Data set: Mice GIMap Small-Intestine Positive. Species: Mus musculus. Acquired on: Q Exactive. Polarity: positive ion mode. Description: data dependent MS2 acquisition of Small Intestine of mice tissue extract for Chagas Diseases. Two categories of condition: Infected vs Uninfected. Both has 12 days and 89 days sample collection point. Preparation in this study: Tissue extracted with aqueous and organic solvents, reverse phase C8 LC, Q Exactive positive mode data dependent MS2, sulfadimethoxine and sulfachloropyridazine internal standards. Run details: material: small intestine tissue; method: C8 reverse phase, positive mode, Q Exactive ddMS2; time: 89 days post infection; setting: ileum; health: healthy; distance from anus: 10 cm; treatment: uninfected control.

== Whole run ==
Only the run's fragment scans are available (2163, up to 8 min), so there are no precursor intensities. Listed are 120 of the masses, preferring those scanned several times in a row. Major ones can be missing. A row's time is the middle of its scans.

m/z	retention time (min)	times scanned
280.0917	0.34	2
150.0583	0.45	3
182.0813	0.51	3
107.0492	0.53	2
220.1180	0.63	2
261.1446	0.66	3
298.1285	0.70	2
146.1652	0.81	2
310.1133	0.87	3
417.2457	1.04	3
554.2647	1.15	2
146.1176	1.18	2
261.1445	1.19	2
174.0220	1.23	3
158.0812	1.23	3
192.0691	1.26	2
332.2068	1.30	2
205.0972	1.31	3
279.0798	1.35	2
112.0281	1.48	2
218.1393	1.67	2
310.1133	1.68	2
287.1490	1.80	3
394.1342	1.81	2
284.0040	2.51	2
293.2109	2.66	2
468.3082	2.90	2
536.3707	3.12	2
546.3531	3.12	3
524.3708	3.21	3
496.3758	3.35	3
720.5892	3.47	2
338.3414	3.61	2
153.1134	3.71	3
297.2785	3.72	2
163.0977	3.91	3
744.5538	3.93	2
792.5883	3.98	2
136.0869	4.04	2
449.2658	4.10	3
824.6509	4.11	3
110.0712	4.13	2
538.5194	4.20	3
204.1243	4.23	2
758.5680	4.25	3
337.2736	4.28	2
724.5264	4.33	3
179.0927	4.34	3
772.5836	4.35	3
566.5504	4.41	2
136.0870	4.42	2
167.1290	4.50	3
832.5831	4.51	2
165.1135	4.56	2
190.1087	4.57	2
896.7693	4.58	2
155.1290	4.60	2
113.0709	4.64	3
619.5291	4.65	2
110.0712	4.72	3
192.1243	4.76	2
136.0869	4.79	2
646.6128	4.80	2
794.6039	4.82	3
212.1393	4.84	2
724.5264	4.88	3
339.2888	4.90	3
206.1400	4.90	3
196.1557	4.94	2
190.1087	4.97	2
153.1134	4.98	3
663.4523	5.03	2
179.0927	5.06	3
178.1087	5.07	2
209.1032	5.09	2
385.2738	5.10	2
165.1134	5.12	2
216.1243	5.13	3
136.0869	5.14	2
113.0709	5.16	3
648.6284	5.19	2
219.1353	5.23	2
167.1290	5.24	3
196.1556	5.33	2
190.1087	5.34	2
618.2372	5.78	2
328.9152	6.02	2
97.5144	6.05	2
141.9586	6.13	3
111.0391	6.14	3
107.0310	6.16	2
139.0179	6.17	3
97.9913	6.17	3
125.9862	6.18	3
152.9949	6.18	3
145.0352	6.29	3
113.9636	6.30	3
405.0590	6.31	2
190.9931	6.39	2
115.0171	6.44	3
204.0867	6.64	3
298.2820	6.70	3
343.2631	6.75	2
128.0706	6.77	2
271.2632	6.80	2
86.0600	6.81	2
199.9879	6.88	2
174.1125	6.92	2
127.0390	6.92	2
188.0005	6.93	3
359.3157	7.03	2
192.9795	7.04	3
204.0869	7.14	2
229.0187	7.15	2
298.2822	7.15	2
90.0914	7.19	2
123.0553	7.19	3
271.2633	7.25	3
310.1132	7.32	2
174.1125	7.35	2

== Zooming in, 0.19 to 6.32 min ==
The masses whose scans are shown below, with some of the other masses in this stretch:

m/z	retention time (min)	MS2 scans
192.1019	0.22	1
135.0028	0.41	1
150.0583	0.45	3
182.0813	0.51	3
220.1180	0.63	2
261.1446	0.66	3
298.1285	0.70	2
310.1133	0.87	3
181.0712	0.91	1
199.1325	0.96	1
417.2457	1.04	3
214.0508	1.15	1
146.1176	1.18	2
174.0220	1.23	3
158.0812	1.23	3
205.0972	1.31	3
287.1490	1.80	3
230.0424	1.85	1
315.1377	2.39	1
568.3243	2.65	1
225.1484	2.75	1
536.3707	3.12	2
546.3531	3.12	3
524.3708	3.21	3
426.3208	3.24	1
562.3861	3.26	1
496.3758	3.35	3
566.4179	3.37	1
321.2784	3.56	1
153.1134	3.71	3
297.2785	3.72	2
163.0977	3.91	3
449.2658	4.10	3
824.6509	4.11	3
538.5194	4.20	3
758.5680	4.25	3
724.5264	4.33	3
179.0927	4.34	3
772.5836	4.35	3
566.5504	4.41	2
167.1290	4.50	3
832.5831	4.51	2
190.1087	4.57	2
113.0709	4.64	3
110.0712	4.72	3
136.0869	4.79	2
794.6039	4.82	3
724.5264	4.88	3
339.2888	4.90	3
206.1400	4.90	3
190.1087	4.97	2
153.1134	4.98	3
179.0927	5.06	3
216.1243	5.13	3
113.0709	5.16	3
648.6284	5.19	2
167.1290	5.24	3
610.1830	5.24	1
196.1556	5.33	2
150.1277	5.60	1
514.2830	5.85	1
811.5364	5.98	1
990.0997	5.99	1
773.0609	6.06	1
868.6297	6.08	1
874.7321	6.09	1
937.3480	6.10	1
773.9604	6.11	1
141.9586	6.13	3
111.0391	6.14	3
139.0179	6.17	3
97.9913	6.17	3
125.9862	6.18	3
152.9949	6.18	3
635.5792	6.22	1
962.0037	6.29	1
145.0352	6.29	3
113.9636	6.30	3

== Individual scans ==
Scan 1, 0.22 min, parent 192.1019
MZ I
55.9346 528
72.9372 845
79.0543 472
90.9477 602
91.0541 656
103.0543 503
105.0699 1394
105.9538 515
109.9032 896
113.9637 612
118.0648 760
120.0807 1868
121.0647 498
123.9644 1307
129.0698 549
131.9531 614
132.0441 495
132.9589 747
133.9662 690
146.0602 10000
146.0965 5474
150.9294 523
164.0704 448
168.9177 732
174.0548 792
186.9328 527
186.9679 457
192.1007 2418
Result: Ion formula probably C11H14NO2+. This spectrum alone may not be enough to confirm it.
Annotated peaks:
79.0543: C6H7+ loss of C5H7NO2
91.0541: C7H7+ loss of C4H7NO2
103.0543: C8H7+ loss of C3H7NO2
105.0699: C8H9+ loss of C3H5NO2
118.0648: C8H8N+ loss of C3H6O2
120.0807: C8H10N+ loss of C3H4O2
121.0647: C8H9O+ loss of C3H5NO
129.0698: C10H9+ loss of CH5NO2
132.0441: C8H6NO+ loss of C3H8O
146.0602: C9H8NO+ loss of C2H6O
146.0965: C10H12N+ loss of CH2O2
164.0704: C9H10NO2+ loss of C2H4
192.1007: C11H14NO2+ (precursor)

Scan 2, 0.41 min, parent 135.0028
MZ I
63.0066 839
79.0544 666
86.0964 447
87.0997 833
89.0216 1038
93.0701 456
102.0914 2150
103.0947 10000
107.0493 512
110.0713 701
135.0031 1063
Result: No formula scored well. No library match.

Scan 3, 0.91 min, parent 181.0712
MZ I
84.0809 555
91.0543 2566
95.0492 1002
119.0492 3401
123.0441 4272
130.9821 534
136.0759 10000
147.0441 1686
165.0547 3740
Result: No formula scored well. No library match.

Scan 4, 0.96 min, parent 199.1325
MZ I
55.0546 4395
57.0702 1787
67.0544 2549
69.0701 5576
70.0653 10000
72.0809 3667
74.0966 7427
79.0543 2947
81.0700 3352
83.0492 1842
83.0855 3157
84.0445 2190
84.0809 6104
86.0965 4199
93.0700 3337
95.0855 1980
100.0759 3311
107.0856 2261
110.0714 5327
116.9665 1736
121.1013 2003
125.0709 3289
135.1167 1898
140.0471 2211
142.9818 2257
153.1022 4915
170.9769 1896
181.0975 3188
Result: Precursor loses CH2O2 + H2O to 135.1167. Low-mass fragments fit 153.1022 C8H13N2O+, 135.1167 C10H15+, 125.0709 C6H9N2O+, 121.1013 C9H13+, 107.0856 C8H11+, 95.0855 C7H11+, 93.0700 C7H9+, 83.0855 C6H11+, 83.0492 C5H7O+, 81.0700 C6H9+, 79.0543 C6H7+, 74.0966 C4H12N+, 69.0701 C5H9+, 67.0544 C5H7+, 57.0702 C4H9+, 55.0546 C4H7+. No formula scored well. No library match.

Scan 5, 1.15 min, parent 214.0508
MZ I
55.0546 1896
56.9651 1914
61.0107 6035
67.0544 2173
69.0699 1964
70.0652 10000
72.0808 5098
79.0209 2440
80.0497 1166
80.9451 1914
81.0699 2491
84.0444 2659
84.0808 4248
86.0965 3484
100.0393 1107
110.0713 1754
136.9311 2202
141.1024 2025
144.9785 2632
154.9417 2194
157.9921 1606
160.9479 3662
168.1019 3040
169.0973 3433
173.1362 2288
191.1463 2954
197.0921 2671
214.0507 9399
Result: Likely N-acetyl-dl-methionine, CSCCC(NC(C)=O)C(=O)O (C7H13NO3S, [M+Na]+). This ion alone may not settle the call.
Annotated peaks:
55.0546: C4H7+ loss of C3H6NNaO3S
61.0107: C2H5S+ loss of C5H8NNaO3
67.0544: C5H7+ loss of C2H6NNaO3S
69.0699: C5H9+ loss of C2H4NNaO3S
70.0652: C4H8N+ loss of C3H5NaO3S
72.0808: C4H10N+ loss of C3H3NaO3S
79.0209: C2H7OS+ loss of C5H6NNaO2
80.0497: C5H6N+
81.0699: C6H9+ loss of CH4NNaO3S
84.0444: C4H6NO+ loss of C3H7NaO2S
84.0808: C5H10N+ loss of C2H3NaO3S
86.0965: C5H12N+ loss of C2HNaO3S
100.0393: C4H6NO2+ loss of C3H7NaOS
214.0507: C7H13NNaO3S+ (precursor)

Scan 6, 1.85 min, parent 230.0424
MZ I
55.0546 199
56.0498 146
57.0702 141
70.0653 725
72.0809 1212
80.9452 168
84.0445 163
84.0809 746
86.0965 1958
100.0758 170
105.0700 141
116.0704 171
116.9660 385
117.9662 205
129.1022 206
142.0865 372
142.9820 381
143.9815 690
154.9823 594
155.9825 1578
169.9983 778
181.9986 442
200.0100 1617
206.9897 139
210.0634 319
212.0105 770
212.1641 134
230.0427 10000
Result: Ion formula probably C10H9NNaO4+. This ion alone may not settle the call.

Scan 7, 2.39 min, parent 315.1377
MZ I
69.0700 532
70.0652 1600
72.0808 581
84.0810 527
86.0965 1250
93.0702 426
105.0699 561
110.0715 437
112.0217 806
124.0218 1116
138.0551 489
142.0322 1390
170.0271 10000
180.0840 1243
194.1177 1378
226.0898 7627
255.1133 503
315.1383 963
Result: Ion formula probably C14H23N2O4S+. This ion alone may not settle the call.
Annotated peaks:
69.0700: C5H9+
70.0652: C4H8N+
72.0808: C4H10N+
84.0810: C5H10N+
86.0965: C5H12N+
93.0702: C7H9+
105.0699: C8H9+
112.0217: C5H6NS+
124.0218: C6H6NS+ loss of C8H17NO4
138.0551: C7H8NO2+ loss of C7H15NO2S
142.0322: C6H8NOS+ loss of C8H15NO3
170.0271: C7H8NO2S+ loss of C7H15NO2
180.0840: C10H14NS+ loss of C4H9NO4
194.1177: C11H16NO2+ loss of C3H7NO2S
226.0898: C11H16NO2S+ loss of C3H7NO2
315.1383: C14H23N2O4S+ (precursor)

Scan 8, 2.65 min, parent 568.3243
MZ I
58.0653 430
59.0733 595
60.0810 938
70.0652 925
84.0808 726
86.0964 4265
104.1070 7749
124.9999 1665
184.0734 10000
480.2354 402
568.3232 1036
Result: A weak lead: PC 18:1;O2, C26H50NO10P, [M+H]+.
Annotated peaks:
58.0653: C3H8N+
60.0810: C3H10N+
70.0652: C4H8N+
84.0808: C5H10N+
86.0964: C5H12N+
104.1070: C5H14NO+
124.9999: C2H6O4P+
184.0734: C5H15NO4P+
480.2354: C21H39NO9P+ loss of C5H12O
568.3232: C26H51NO10P+ (precursor)

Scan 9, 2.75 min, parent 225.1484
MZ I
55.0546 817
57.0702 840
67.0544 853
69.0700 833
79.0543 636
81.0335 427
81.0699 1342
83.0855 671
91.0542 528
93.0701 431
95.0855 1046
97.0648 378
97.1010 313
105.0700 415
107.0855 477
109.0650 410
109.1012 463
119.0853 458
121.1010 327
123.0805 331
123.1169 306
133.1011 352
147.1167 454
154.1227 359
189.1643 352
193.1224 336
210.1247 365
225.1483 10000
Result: Precursor loses CH4O to 193.1224. Low-mass fragments fit 154.1227 C9H16NO+, 147.1167 C11H15+, 133.1011 C10H13+, 123.1169 C9H15+, 123.0805 C8H11O+, 121.1010 C9H13+, 119.0853 C9H11+, 109.1012 C8H13+, 109.0650 C7H9O+, 107.0855 C8H11+, 105.0700 C8H9+, 97.1010 C7H13+, 97.0648 C6H9O+, 95.0855 C7H11+, 93.0701 C7H9+, 91.0542 C7H7+, 83.0855 C6H11+, 81.0699 C6H9+, 81.0335 C5H5O+, 79.0543 C6H7+, 69.0700 C5H9+, 67.0544 C5H7+, 57.0702 C4H9+, 55.0546 C4H7+. No formula scored well. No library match.

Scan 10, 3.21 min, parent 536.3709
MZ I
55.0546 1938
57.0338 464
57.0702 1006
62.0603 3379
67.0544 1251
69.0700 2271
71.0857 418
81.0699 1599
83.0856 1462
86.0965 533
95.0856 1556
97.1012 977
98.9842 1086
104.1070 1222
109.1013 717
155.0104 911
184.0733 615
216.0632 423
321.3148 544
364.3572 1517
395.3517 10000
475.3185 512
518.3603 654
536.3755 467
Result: Ion formula C27H55NO7P+; adduct and structure open. Class: Glycerophospholipids.
Annotated peaks:
55.0546: C4H7+
57.0338: C3H5O+
57.0702: C4H9+
62.0603: C2H8NO+
67.0544: C5H7+
69.0700: C5H9+
71.0857: C5H11+
81.0699: C6H9+
83.0856: C6H11+
86.0965: C5H12N+
95.0856: C7H11+
97.1012: C7H13+
98.9842: H4O4P+
104.1070: C5H14NO+
109.1013: C8H13+
155.0104: C3H8O5P+
184.0733: C5H15NO4P+
216.0632: C5H15NO6P+
321.3148: C22H41O+
364.3572: C24H46NO+ loss of C3H9O6P
395.3517: C25H47O3+ loss of C2H8NO4P
475.3185: C25H48O6P+ loss of C2H7NO
518.3603: C27H53NO6P+ loss of H2O
536.3755: C27H55NO7P+ (precursor)

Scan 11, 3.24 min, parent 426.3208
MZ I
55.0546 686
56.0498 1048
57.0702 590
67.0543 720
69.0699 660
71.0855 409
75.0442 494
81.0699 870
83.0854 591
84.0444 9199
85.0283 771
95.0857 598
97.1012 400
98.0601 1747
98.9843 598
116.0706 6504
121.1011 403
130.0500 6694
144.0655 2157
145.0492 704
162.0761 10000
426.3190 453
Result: C24H44NO5+; most likely C24H43NO5 as [M+H]+. No structure assigned.
Annotated peaks:
55.0546: C4H7+
56.0498: C3H6N+
57.0702: C4H9+
67.0543: C5H7+
69.0699: C5H9+
71.0855: C5H11+
75.0442: C3H7O2+
81.0699: C6H9+
83.0854: C6H11+
84.0444: C4H6NO+
85.0283: C4H5O2+
95.0857: C7H11+
97.1012: C7H13+
98.0601: C5H8NO+
116.0706: C5H10NO2+
121.1011: C9H13+
130.0500: C5H8NO3+
144.0655: C6H10NO3+
145.0492: C6H9O4+
162.0761: C6H12NO4+
426.3190: C24H44NO5+ (precursor)
Possible structures for C24H43NO5 [M+H]+ (probability):
0.19 CCCCCCCCC=CCCCCCCCC(=O)NC(CCC(=O)OC)C(=O)O
0.81 something else

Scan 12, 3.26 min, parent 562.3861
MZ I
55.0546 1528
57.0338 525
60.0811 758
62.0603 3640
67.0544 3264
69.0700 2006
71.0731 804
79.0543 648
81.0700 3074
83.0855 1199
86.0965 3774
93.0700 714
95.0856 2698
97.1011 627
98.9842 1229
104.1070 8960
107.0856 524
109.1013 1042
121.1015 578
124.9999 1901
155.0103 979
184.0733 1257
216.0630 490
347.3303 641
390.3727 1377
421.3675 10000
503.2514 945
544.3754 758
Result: Ion formula C29H57NO7P+; adduct and structure open. Class: Glycerophospholipids.
Annotated peaks:
55.0546: C4H7+
57.0338: C3H5O+
60.0811: C3H10N+
62.0603: C2H8NO+
67.0544: C5H7+
69.0700: C5H9+
79.0543: C6H7+
81.0700: C6H9+
83.0855: C6H11+
86.0965: C5H12N+
93.0700: C7H9+
95.0856: C7H11+
97.1011: C7H13+
98.9842: H4O4P+
104.1070: C5H14NO+
107.0856: C8H11+
109.1013: C8H13+
121.1015: C9H13+
124.9999: C2H6O4P+
155.0103: C3H8O5P+
184.0733: C5H15NO4P+
216.0630: C5H15NO6P+
347.3303: C24H43O+
390.3727: C26H48NO+ loss of C3H9O6P
421.3675: C27H49O3+ loss of C2H8NO4P
544.3754: C29H55NO6P+ loss of H2O

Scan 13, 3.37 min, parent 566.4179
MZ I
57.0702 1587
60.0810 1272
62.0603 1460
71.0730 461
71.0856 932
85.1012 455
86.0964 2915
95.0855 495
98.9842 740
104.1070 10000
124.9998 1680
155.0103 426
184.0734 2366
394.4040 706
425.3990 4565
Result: Ion formula C29H61NO7P+; adduct and structure open. Class: Glycerophospholipids.
Annotated peaks:
57.0702: C4H9+
60.0810: C3H10N+
62.0603: C2H8NO+
71.0856: C5H11+
85.1012: C6H13+
86.0964: C5H12N+
95.0855: C7H11+
98.9842: H4O4P+
104.1070: C5H14NO+
124.9998: C2H6O4P+
155.0103: C3H8O5P+
184.0734: C5H15NO4P+
394.4040: C26H52NO+ loss of C3H9O6P
425.3990: C27H53O3+ loss of C2H8NO4P

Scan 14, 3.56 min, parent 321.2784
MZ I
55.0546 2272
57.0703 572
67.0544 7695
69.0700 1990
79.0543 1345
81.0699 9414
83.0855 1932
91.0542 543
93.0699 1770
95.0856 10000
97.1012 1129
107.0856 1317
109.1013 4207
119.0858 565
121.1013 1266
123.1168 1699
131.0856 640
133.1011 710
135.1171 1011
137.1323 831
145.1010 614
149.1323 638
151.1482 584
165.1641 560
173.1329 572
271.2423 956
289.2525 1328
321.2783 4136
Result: Ion formula C21H37O2+; adduct and structure open.
Annotated peaks:
55.0546: C4H7+
57.0703: C4H9+
67.0544: C5H7+
69.0700: C5H9+
79.0543: C6H7+
81.0699: C6H9+
83.0855: C6H11+
91.0542: C7H7+
93.0699: C7H9+
95.0856: C7H11+
97.1012: C7H13+
107.0856: C8H11+
109.1013: C8H13+
119.0858: C9H11+
121.1013: C9H13+
123.1168: C9H15+ loss of C12H22O2
131.0856: C10H11+
133.1011: C10H13+ loss of C11H24O2
135.1171: C10H15+ loss of C11H22O2
137.1323: C10H17+ loss of C11H20O2
145.1010: C11H13+
149.1323: C11H17+ loss of C10H20O2
151.1482: C11H19+ loss of C10H18O2
165.1641: C12H21+ loss of C9H16O2
173.1329: C13H17+
271.2423: C20H31+
289.2525: C20H33O+ loss of CH4O
321.2783: C21H37O2+ (precursor)

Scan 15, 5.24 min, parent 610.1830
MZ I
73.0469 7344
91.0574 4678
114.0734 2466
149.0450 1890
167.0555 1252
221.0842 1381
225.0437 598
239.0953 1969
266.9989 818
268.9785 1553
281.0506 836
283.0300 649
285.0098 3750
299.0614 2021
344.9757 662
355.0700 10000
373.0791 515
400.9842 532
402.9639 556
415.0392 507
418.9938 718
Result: Reads as siloxane background ion.

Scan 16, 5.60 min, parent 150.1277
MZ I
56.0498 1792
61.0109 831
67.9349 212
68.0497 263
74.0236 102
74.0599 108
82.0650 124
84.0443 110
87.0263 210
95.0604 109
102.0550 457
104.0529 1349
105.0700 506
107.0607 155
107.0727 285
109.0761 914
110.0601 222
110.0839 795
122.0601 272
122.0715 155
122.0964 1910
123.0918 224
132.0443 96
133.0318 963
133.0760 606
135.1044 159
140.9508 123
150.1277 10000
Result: Ion formula probably C10H16N+. This spectrum alone may not be enough to confirm it.

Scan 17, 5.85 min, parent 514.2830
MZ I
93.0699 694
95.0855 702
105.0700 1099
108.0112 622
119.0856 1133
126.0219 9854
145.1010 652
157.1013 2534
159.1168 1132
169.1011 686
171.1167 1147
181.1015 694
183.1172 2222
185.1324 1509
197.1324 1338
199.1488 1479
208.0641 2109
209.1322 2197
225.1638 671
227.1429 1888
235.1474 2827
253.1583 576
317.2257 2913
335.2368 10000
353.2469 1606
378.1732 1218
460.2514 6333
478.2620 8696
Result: Tentatively 7-oxo-taurodeoxycholate, CC(CCC(=O)NCCS(=O)(=O)O)C1CCC2C3C(=O)CC4CC(O)CCC4(C)C3CC(O)C12C (C26H43NO7S, [M+H]+). Class: Steroids and steroid derivatives.
Annotated peaks:
93.0699: C7H9+
95.0855: C7H11+
105.0700: C8H9+
108.0112: C2H6NO2S+
119.0856: C9H11+
126.0219: C2H8NO3S+
145.1010: C11H13+
157.1013: C12H13+
159.1168: C12H15+
169.1011: C13H13+
171.1167: C13H15+
181.1015: C14H13+
183.1172: C14H15+
185.1324: C14H17+
197.1324: C15H17+
199.1488: C15H19+
208.0641: C7H14NO4S+
209.1322: C16H17+
225.1638: C17H21+
227.1429: C16H19O+
235.1474: C18H19+
253.1583: C18H21O+
317.2257: C24H29+
335.2368: C24H31O+
353.2469: C24H33O2+
460.2514: C26H38NO4S+ loss of 3 H2O
478.2620: C26H40NO5S+ loss of 2 H2O
Possible structures for C26H43NO7S [M+H]+ (probability):
0.53 7-oxo-taurodeoxycholate, CC(CCC(=O)NCCS(=O)(=O)O)C1CCC2C3C(=O)CC4CC(O)CCC4(C)C3CC(O)C12C
0.47 something else

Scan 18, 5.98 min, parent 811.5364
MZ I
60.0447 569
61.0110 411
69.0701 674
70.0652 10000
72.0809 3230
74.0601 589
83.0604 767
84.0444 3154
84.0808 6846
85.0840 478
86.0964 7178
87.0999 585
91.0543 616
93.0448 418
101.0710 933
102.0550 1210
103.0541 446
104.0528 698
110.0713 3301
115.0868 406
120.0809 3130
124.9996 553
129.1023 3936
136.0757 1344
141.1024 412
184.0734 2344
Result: Low-mass fragments fit 136.0757 C8H10NO+, 129.1023 C6H13N2O+, 120.0809 C8H10N+, 110.0713 C5H8N3+, 102.0550 C4H8NO2+, 101.0710 C4H9N2O+, 91.0543 C7H7+, 86.0964 C5H12N+, 84.0808 C5H10N+, 84.0444 C4H6NO+, 83.0604 C4H7N2+, 74.0601 C3H8NO+, 72.0809 C4H10N+, 70.0652 C4H8N+, 69.0701 C5H9+, 60.0447 C2H6NO+. No formula scored well. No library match.

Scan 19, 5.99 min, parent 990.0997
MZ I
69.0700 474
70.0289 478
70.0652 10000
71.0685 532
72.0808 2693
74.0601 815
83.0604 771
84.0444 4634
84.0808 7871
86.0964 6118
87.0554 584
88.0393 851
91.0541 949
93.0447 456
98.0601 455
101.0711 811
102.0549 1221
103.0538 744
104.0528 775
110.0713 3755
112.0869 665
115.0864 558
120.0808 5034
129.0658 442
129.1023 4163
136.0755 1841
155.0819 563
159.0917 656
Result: Low-mass fragments fit 159.0917 C10H11N2+, 155.0819 C7H11N2O2+, 136.0755 C8H10NO+, 129.1023 C6H13N2O+, 120.0808 C8H10N+, 115.0864 C5H11N2O+, 112.0869 C5H10N3+, 110.0713 C5H8N3+, 103.0538 C8H7+, 102.0549 C4H8NO2+, 101.0711 C4H9N2O+, 91.0541 C7H7+, 88.0393 C3H6NO2+, 87.0554 C3H7N2O+, 86.0964 C5H12N+, 84.0808 C5H10N+, 84.0444 C4H6NO+, 83.0604 C4H7N2+, 74.0601 C3H8NO+, 72.0808 C4H10N+, 70.0652 C4H8N+. No formula scored well. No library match.

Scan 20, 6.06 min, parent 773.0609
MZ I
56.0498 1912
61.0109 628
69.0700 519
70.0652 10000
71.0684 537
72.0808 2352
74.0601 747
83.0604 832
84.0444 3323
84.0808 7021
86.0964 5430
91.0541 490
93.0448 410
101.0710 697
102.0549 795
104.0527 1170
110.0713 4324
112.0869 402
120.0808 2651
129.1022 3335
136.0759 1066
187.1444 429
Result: Low-mass fragments fit 136.0759 C8H10NO+, 129.1022 C6H13N2O+, 120.0808 C8H10N+, 110.0713 C5H8N3+, 102.0549 C4H8NO2+, 101.0710 C4H9N2O+, 86.0964 C5H12N+, 84.0808 C5H10N+, 84.0444 C4H6NO+, 83.0604 C4H7N2+, 74.0601 C3H8NO+, 72.0808 C4H10N+, 70.0652 C4H8N+, 69.0700 C5H9+, 56.0498 C3H6N+. No formula scored well. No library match.

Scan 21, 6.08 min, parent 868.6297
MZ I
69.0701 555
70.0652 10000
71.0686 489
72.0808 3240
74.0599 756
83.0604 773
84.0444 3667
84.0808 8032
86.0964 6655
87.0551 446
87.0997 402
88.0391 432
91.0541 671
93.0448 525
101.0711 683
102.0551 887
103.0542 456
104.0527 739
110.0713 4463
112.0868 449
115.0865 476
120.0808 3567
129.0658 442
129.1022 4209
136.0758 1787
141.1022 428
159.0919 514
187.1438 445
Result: Low-mass fragments fit 159.0919 C10H11N2+, 136.0758 C8H10NO+, 129.1022 C6H13N2O+, 120.0808 C8H10N+, 110.0713 C5H8N3+, 102.0551 C4H8NO2+, 101.0711 C4H9N2O+, 93.0448 C5H5N2+, 91.0541 C7H7+, 86.0964 C5H12N+, 84.0808 C5H10N+, 84.0444 C4H6NO+, 83.0604 C4H7N2+, 74.0599 C3H8NO+, 72.0808 C4H10N+, 70.0652 C4H8N+, 69.0701 C5H9+. No formula scored well. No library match.

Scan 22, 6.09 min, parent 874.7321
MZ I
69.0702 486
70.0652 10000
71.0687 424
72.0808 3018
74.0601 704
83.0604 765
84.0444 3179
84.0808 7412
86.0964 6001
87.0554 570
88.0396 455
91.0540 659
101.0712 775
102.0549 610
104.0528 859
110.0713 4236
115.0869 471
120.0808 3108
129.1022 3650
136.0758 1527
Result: Low-mass fragments fit 136.0758 C8H10NO+, 129.1022 C6H13N2O+, 120.0808 C8H10N+, 110.0713 C5H8N3+, 102.0549 C4H8NO2+, 101.0712 C4H9N2O+, 91.0540 C7H7+, 87.0554 C3H7N2O+, 86.0964 C5H12N+, 84.0808 C5H10N+, 84.0444 C4H6NO+, 83.0604 C4H7N2+, 74.0601 C3H8NO+, 72.0808 C4H10N+, 70.0652 C4H8N+. No formula scored well. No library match.

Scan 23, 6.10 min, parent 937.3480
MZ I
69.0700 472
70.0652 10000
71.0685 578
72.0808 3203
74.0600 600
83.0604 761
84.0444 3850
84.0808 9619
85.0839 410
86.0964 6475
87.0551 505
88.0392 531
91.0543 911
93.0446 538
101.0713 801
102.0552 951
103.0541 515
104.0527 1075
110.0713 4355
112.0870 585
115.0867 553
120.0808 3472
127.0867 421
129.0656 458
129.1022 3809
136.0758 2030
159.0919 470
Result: Low-mass fragments fit 136.0758 C8H10NO+, 129.1022 C6H13N2O+, 120.0808 C8H10N+, 115.0867 C5H11N2O+, 112.0870 C5H10N3+, 110.0713 C5H8N3+, 103.0541 C8H7+, 102.0552 C4H8NO2+, 101.0713 C4H9N2O+, 93.0446 C5H5N2+, 91.0543 C7H7+, 88.0392 C3H6NO2+, 87.0551 C3H7N2O+, 86.0964 C5H12N+, 84.0808 C5H10N+, 84.0444 C4H6NO+, 83.0604 C4H7N2+, 74.0600 C3H8NO+, 72.0808 C4H10N+, 70.0652 C4H8N+. No formula scored well. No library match.

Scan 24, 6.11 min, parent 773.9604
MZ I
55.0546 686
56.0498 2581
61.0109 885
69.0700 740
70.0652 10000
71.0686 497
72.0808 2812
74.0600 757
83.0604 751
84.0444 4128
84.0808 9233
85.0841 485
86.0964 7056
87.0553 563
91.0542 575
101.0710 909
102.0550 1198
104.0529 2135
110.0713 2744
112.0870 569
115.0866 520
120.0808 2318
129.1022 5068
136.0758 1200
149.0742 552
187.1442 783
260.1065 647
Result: Low-mass fragments fit 136.0758 C8H10NO+, 129.1022 C6H13N2O+, 120.0808 C8H10N+, 115.0866 C5H11N2O+, 112.0870 C5H10N3+, 110.0713 C5H8N3+, 102.0550 C4H8NO2+, 101.0710 C4H9N2O+, 91.0542 C7H7+, 87.0553 C3H7N2O+, 86.0964 C5H12N+, 84.0808 C5H10N+, 84.0444 C4H6NO+, 83.0604 C4H7N2+, 74.0600 C3H8NO+, 72.0808 C4H10N+, 70.0652 C4H8N+, 69.0700 C5H9+, 56.0498 C3H6N+, 55.0546 C4H7+. No formula scored well. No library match.

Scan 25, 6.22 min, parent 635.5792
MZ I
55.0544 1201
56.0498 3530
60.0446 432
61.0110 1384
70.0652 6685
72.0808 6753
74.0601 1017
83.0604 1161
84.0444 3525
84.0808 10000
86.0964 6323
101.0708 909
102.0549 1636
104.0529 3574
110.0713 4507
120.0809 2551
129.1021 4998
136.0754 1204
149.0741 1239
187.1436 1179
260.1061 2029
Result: Low-mass fragments fit 136.0754 C8H10NO+, 129.1021 C6H13N2O+, 120.0809 C8H10N+, 110.0713 C5H8N3+, 102.0549 C4H8NO2+, 101.0708 C4H9N2O+, 86.0964 C5H12N+, 84.0808 C5H10N+, 84.0444 C4H6NO+, 83.0604 C4H7N2+, 74.0601 C3H8NO+, 72.0808 C4H10N+, 70.0652 C4H8N+, 56.0498 C3H6N+, 55.0544 C4H7+. No formula scored well. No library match.

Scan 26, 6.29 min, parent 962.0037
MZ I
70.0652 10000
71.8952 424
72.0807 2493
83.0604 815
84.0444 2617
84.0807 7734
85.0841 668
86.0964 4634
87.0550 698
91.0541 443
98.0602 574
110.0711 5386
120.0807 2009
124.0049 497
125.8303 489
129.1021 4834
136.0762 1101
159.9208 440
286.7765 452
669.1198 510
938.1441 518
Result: Low-mass fragments fit 136.0762 C8H10NO+, 129.1021 C6H13N2O+, 120.0807 C8H10N+, 110.0711 C5H8N3+, 98.0602 C5H8NO+, 87.0550 C3H7N2O+, 86.0964 C5H12N+, 84.0807 C5H10N+, 84.0444 C4H6NO+, 83.0604 C4H7N2+, 72.0807 C4H10N+, 70.0652 C4H8N+. No formula scored well. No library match.

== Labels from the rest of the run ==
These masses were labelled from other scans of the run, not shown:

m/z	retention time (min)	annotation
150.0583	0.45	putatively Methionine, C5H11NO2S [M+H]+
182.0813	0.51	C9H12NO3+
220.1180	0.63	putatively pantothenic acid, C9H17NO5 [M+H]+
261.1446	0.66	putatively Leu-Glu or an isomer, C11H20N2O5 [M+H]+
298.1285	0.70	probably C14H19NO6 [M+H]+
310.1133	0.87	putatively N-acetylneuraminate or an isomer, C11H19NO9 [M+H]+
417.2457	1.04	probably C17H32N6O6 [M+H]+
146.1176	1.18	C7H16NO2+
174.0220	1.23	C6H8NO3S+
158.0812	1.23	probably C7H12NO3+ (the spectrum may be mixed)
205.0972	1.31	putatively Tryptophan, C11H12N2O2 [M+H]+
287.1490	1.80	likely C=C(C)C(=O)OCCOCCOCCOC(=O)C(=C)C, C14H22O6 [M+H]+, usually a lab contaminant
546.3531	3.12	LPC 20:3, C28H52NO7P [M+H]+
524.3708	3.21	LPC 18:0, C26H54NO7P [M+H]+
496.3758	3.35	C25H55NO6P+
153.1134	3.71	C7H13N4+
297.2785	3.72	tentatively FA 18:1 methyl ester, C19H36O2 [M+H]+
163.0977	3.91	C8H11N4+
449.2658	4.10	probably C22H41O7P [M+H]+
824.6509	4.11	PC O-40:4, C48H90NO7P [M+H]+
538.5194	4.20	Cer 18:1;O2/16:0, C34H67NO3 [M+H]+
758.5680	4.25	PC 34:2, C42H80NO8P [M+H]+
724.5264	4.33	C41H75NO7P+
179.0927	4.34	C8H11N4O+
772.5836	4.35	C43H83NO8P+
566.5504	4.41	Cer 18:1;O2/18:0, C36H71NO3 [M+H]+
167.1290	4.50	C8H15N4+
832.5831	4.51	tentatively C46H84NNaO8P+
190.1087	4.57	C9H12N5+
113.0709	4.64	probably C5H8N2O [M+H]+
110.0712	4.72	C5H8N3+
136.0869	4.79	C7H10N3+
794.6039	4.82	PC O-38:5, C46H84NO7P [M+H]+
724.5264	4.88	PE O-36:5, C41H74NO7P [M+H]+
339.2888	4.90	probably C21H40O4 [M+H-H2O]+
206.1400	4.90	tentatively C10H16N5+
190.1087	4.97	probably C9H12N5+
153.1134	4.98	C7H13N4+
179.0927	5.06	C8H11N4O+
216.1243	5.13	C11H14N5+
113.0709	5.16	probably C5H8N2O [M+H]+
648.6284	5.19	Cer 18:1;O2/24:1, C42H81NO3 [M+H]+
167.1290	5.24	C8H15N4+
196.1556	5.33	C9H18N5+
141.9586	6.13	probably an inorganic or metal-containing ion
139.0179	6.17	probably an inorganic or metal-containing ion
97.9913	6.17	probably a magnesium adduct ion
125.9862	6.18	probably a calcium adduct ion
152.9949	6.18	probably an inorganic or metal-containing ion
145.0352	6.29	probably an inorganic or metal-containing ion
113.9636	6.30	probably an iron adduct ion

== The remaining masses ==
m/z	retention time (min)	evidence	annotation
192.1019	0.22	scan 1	tentatively C11H14NO2+
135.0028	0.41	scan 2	unknown
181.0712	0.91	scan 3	unknown
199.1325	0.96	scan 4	unknown
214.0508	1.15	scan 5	likely N-acetyl-dl-methionine, C7H13NO3S [M+Na]+
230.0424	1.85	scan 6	tentatively C10H9NNaO4+
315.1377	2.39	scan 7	tentatively C14H23N2O4S+
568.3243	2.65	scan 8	tentatively PC 18:1;O2, C26H50NO10P [M+H]+
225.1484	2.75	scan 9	unknown
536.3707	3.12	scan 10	C27H55NO7P+
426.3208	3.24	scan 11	probably C24H43NO5 [M+H]+
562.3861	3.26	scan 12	C29H57NO7P+
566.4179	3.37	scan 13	C29H61NO7P+
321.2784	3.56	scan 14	C21H37O2+
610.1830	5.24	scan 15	probably a siloxane background ion
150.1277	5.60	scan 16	tentatively C10H16N+
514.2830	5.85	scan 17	tentatively 7-oxo-taurodeoxycholate, C26H43NO7S [M+H]+
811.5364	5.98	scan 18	unknown
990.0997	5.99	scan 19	unknown
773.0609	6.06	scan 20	unknown
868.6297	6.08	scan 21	unknown
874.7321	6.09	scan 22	unknown
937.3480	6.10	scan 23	unknown
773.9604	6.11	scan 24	unknown
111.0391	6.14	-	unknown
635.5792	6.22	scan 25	unknown
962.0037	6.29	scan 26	unknown